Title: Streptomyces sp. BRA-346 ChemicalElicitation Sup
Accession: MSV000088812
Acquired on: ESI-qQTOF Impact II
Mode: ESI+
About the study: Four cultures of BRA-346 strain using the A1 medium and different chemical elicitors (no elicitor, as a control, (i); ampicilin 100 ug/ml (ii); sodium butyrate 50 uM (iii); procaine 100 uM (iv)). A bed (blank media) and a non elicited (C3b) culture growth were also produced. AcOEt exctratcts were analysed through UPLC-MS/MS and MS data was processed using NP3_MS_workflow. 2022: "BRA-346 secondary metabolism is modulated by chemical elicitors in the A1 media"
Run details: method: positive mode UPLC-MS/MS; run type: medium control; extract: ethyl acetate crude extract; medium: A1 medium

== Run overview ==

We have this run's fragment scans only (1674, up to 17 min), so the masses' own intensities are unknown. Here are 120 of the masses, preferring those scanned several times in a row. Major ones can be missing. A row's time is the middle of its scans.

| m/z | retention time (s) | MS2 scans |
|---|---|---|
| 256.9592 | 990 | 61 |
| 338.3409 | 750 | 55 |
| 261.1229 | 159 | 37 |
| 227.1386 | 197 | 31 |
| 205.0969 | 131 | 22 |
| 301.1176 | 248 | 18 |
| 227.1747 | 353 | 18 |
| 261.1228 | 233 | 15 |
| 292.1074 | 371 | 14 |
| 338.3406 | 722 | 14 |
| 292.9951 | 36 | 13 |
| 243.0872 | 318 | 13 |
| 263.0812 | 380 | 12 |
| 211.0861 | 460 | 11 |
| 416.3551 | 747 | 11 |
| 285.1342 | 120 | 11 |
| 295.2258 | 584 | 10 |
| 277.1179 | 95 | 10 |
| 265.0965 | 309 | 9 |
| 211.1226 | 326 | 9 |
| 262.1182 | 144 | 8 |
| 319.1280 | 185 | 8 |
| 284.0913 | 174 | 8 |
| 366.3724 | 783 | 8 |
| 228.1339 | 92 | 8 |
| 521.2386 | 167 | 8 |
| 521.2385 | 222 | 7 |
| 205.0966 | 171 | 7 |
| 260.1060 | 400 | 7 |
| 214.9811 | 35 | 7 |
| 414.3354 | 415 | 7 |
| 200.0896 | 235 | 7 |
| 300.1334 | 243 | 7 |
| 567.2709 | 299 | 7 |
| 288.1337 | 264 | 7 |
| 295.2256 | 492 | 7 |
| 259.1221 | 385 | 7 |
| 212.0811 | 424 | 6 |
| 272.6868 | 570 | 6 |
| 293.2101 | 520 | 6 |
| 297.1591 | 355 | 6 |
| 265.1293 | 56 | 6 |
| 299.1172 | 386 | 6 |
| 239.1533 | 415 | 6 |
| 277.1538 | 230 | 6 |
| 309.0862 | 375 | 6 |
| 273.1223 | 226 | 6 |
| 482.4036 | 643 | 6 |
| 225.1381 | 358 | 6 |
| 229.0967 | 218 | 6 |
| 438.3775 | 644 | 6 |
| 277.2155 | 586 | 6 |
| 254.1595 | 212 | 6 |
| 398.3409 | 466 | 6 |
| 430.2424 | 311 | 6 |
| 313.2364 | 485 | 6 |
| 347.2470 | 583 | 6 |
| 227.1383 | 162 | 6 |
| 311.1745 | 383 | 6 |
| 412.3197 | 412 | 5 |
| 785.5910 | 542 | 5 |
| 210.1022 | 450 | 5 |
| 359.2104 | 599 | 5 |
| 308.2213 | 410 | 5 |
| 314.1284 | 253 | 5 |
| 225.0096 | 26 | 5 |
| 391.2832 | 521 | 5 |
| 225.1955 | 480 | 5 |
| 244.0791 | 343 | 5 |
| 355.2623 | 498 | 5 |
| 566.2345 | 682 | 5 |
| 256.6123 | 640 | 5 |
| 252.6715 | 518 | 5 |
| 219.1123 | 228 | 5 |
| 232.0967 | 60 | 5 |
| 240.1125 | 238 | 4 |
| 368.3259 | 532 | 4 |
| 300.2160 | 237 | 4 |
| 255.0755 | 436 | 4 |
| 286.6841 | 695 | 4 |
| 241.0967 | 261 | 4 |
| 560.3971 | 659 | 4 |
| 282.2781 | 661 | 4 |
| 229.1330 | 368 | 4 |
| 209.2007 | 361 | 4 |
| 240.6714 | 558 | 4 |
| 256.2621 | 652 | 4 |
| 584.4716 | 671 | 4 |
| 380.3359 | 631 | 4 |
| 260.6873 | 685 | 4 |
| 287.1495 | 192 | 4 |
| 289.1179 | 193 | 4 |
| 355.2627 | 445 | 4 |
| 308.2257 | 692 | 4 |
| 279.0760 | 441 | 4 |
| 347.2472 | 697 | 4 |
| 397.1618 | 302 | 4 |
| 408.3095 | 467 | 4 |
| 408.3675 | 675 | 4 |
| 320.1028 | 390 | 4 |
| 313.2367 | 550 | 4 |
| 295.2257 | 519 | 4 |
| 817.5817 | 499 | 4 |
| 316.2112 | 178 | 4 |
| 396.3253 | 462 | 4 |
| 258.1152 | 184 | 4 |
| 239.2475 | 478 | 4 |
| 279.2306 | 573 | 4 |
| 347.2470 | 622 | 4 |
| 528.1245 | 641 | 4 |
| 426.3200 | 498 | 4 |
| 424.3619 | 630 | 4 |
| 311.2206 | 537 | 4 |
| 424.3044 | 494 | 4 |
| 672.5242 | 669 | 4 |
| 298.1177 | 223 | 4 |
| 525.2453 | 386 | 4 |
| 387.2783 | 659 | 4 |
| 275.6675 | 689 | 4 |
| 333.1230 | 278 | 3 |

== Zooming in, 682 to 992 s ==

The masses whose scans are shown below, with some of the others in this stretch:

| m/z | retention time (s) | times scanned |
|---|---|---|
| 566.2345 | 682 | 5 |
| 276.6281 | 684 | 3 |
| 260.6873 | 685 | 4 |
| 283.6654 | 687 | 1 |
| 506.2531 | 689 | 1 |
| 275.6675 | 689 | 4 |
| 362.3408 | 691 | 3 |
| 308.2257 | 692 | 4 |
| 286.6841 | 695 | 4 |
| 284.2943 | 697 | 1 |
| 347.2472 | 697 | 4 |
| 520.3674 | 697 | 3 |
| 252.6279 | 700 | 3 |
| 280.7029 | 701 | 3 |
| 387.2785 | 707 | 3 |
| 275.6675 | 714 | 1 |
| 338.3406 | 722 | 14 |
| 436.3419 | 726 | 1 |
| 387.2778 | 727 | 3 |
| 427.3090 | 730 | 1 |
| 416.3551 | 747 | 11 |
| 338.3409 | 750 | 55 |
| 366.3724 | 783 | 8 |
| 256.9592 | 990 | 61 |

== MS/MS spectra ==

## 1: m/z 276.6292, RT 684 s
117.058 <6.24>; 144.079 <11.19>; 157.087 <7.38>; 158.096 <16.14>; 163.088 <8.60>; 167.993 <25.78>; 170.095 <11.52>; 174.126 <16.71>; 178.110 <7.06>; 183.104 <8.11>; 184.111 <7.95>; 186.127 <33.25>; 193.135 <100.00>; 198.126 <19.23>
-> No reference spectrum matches. No confident formula.

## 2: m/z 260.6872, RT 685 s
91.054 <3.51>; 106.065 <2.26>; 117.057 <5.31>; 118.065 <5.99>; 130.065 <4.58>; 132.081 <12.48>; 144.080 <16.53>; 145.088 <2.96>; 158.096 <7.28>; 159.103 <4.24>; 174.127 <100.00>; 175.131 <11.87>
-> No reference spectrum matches. No confident formula.

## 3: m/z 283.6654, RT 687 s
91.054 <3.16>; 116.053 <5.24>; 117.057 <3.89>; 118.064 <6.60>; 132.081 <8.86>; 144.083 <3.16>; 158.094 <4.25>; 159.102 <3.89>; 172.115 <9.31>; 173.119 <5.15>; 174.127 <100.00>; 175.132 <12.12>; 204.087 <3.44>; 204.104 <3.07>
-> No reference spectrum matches. No confident formula.

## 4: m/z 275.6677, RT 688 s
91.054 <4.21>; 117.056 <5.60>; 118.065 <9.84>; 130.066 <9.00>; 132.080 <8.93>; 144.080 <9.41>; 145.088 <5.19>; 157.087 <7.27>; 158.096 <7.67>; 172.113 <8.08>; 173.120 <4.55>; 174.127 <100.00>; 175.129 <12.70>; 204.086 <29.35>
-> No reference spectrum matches. No confident formula.

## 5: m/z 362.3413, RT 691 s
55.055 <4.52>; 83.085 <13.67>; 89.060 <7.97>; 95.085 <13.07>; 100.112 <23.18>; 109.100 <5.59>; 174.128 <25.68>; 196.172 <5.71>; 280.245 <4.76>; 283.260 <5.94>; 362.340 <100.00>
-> Likely formula C24H43NO ([M+H]+, ion C24H44NO+). Class: Fatty Acyls.

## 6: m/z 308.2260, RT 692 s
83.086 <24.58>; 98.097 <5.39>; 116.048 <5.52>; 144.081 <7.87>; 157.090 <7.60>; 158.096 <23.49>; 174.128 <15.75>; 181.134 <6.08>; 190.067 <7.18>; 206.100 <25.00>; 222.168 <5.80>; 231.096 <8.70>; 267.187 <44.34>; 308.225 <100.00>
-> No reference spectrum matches. No confident formula. Low-mass fragments fit 98.097 C6H12N+, 83.086 C6H11+.

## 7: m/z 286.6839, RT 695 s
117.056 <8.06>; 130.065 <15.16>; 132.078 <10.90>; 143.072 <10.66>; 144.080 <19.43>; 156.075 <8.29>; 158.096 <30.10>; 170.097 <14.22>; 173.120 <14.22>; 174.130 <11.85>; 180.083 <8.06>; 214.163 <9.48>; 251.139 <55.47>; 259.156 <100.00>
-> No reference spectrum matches. No confident formula.

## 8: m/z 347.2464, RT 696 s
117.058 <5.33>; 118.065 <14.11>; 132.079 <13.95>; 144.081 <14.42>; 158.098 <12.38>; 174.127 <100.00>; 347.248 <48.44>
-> Ion formula C24H31N2+; adduct and structure open. May be an in-source fragment.

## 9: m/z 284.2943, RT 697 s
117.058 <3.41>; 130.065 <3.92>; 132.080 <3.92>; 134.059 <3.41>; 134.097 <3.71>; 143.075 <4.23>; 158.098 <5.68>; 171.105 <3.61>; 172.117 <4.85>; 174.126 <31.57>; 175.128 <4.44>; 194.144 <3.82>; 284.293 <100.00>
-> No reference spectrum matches. No confident formula.

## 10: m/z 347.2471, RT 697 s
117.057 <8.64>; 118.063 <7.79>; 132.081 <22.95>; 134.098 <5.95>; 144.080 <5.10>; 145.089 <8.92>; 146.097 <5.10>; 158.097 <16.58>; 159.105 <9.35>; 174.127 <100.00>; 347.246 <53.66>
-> Ion formula C24H31N2+; adduct and structure open. May be an in-source fragment.

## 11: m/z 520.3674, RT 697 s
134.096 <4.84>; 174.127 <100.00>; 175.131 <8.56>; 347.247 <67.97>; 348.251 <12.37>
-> Ion formula C36H46N3+; adduct and structure open.

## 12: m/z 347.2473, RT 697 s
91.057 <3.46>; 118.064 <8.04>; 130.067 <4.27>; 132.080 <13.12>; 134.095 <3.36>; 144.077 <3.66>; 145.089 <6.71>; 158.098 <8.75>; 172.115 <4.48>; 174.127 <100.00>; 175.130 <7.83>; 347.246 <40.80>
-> Ion formula C24H31N2+; adduct and structure open. May be an in-source fragment.

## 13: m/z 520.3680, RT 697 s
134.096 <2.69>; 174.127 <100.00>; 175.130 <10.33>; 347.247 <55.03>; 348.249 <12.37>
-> Ion formula C36H46N3+; adduct and structure open.

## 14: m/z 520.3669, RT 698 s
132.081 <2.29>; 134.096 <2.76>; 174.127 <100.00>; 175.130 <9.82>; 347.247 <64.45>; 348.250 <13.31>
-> Ion formula C36H46N3+; adduct and structure open.

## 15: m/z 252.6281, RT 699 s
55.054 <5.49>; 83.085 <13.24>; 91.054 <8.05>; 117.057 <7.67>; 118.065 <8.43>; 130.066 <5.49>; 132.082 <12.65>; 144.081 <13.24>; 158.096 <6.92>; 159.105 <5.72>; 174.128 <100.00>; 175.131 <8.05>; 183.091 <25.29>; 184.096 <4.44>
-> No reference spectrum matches. No confident formula.

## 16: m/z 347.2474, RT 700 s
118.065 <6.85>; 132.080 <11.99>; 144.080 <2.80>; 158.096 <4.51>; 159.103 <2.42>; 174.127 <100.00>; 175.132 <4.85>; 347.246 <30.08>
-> Ion formula C24H31N2+; adduct and structure open. May be an in-source fragment.

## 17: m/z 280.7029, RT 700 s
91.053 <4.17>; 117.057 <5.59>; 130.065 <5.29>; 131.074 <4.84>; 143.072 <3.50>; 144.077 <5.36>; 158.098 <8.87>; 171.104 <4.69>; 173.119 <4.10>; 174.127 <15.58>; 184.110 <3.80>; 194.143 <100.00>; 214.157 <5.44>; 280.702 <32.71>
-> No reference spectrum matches. No confident formula.

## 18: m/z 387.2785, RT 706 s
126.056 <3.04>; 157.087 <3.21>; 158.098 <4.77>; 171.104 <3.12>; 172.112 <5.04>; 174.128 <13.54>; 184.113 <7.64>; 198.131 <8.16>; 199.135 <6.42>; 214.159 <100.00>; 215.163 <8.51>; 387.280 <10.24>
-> Tentatively CC1=CC(C)(C)Nc2ccc(C(C)(C)c3ccc4c(c3)C(C)=CC(C)(C)N4)cc21 (C27H34N2, [M+H]+).
Possible structures for C27H34N2 [M+H]+ (probability): CC1=CC(C)(C)Nc2ccc(C(C)(C)c3ccc4c(c3)C(C)=CC(C)(C)N4)cc21: 0.61 | CC1=CC(C)(C)Nc2cc(C(C)(C)c3ccc4c(c3)NC(C)(C)C=C4C)ccc21: 0.07 | other: 0.32

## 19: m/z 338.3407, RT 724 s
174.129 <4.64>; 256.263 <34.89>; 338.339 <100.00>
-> [M+H]+ of C22H43NO; probably N-cyclohexylhexadecanamide, CCCCCCCCCCCCCCCC(=O)NC1CCCCC1 or a near isomer. Class: Fatty Acyls. A better scan would help confirm this.

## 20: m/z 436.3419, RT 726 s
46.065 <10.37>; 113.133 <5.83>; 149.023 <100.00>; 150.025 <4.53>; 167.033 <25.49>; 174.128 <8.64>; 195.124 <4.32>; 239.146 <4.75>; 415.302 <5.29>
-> Likely formula C26H42O4 ([M+NH4]+, ion C26H46NO4+). Class: Benzene and substituted derivatives.
Possible structures for C26H42O4 [M+NH4]+ (probability): Dinonyl phthalate, CCCCCCCCCOC(=O)c1ccccc1C(=O)OCCCCCCCCC: 0.10 | dinonan-2-yl benzene-1,3-dicarboxylate, CCCCCCCC(C)OC(=O)c1cccc(C(=O)OC(C)CCCCCCC)c1: 0.03 | Di(2,6-dimethyl-4-heptyl) phthalate, CC(C)CC(CC(C)C)OC(=O)c1ccccc1C(=O)OC(CC(C)C)CC(C)C: 0.03 | other: 0.84

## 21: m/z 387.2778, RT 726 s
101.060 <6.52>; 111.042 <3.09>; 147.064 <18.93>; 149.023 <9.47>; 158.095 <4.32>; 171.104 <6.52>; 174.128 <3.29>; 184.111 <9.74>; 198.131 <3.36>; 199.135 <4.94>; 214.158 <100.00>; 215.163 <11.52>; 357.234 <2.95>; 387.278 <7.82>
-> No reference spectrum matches. Ranked ion formulas (unconfirmed): C27H35N2+ 0.35. Low-mass fragments fit 101.060 C5H9O2+.

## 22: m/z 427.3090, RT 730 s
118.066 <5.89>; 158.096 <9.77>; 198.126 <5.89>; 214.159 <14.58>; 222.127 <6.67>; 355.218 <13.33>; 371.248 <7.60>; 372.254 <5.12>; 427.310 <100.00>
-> Best ion formula, uncertain: C30H39N2+.

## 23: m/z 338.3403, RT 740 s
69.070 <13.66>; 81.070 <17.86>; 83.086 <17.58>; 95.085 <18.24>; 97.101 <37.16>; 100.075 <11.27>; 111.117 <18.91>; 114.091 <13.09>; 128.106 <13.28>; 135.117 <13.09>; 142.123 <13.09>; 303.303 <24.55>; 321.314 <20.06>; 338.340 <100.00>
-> Likely formula C22H43NO ([M+H]+, ion C22H44NO+). Class: Fatty Acyls.

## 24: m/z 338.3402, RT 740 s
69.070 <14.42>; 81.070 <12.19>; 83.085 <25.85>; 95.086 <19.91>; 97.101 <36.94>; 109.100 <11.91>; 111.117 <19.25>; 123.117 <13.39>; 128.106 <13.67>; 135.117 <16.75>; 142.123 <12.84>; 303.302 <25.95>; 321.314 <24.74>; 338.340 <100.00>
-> Likely formula C22H43NO ([M+H]+, ion C22H44NO+). Class: Fatty Acyls.

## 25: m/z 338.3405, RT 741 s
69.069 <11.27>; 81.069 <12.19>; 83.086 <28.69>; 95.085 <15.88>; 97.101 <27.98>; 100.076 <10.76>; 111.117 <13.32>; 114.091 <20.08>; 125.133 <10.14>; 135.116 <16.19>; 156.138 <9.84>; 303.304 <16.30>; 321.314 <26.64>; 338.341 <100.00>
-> C22H43NO, seen as [M+H]+: FA 22:1 amide. Class: fatty acid amide.

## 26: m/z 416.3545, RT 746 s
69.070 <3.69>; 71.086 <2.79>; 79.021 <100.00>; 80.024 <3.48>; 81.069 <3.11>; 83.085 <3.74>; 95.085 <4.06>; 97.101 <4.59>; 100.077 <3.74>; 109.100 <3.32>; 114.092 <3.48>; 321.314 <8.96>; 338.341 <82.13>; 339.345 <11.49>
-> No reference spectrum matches. Ranked ion formulas (unconfirmed): C24H50NO2S+ 0.33.

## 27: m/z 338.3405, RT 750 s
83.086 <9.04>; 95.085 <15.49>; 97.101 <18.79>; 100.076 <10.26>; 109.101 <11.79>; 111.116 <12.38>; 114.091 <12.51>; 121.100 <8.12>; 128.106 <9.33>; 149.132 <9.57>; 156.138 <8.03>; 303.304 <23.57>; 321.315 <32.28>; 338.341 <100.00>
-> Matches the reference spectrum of FA 22:1 amide: C22H43NO, ion [M+H]+. (fatty acid amide)

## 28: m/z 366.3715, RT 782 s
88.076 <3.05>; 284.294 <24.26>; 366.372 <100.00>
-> [M+H]+ of C24H47NO; probably N-cyclohexyloctadecanamide, CCCCCCCCCCCCCCCCCC(=O)NC1CCCCC1 or a near isomer. Class: Fatty Acyls.

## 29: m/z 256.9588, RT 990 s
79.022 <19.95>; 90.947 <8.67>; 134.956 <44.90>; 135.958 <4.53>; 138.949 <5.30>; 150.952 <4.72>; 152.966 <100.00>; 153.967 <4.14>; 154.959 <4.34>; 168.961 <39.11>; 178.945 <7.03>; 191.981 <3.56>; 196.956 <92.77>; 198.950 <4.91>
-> Reads as inorganic or metal-containing ion.

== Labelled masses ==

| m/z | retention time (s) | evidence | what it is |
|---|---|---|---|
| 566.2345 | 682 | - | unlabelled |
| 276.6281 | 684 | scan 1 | unlabelled |
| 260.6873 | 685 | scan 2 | unlabelled |
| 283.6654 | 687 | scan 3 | unlabelled |
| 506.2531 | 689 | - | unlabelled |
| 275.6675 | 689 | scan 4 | unlabelled |
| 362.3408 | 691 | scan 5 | probably C24H43NO [M+H]+ |
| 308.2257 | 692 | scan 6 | unlabelled |
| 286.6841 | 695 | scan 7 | unlabelled |
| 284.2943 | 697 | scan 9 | unlabelled |
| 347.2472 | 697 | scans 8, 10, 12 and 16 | probably C24H31N2+ |
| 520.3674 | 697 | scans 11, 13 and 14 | C36H46N3+ |
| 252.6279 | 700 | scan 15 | unlabelled |
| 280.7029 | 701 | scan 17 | unlabelled |
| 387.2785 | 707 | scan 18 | tentatively CC1=CC(C)(C)Nc2ccc(C(C)(C)c3ccc4c(c3)C(C)=CC(C)(C)N4)cc21, C27H34N2 [M+H]+, usually a lab contaminant |
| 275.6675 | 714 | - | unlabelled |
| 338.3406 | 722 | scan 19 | likely N-cyclohexylhexadecanamide or an isomer, C22H43NO [M+H]+, usually a lab contaminant |
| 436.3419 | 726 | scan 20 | probably C26H42O4 [M+NH4]+ |
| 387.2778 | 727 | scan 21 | unlabelled |
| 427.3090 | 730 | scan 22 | tentatively C30H39N2+ |
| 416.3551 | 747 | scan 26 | unlabelled |
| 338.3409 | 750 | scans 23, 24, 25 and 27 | putatively FA 22:1 amide, C22H43NO [M+H]+, usually a lab contaminant |
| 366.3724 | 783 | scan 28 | likely N-cyclohexyloctadecanamide or an isomer, C24H47NO [M+H]+, usually a lab contaminant |
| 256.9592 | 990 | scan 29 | probably an inorganic or metal-containing ion |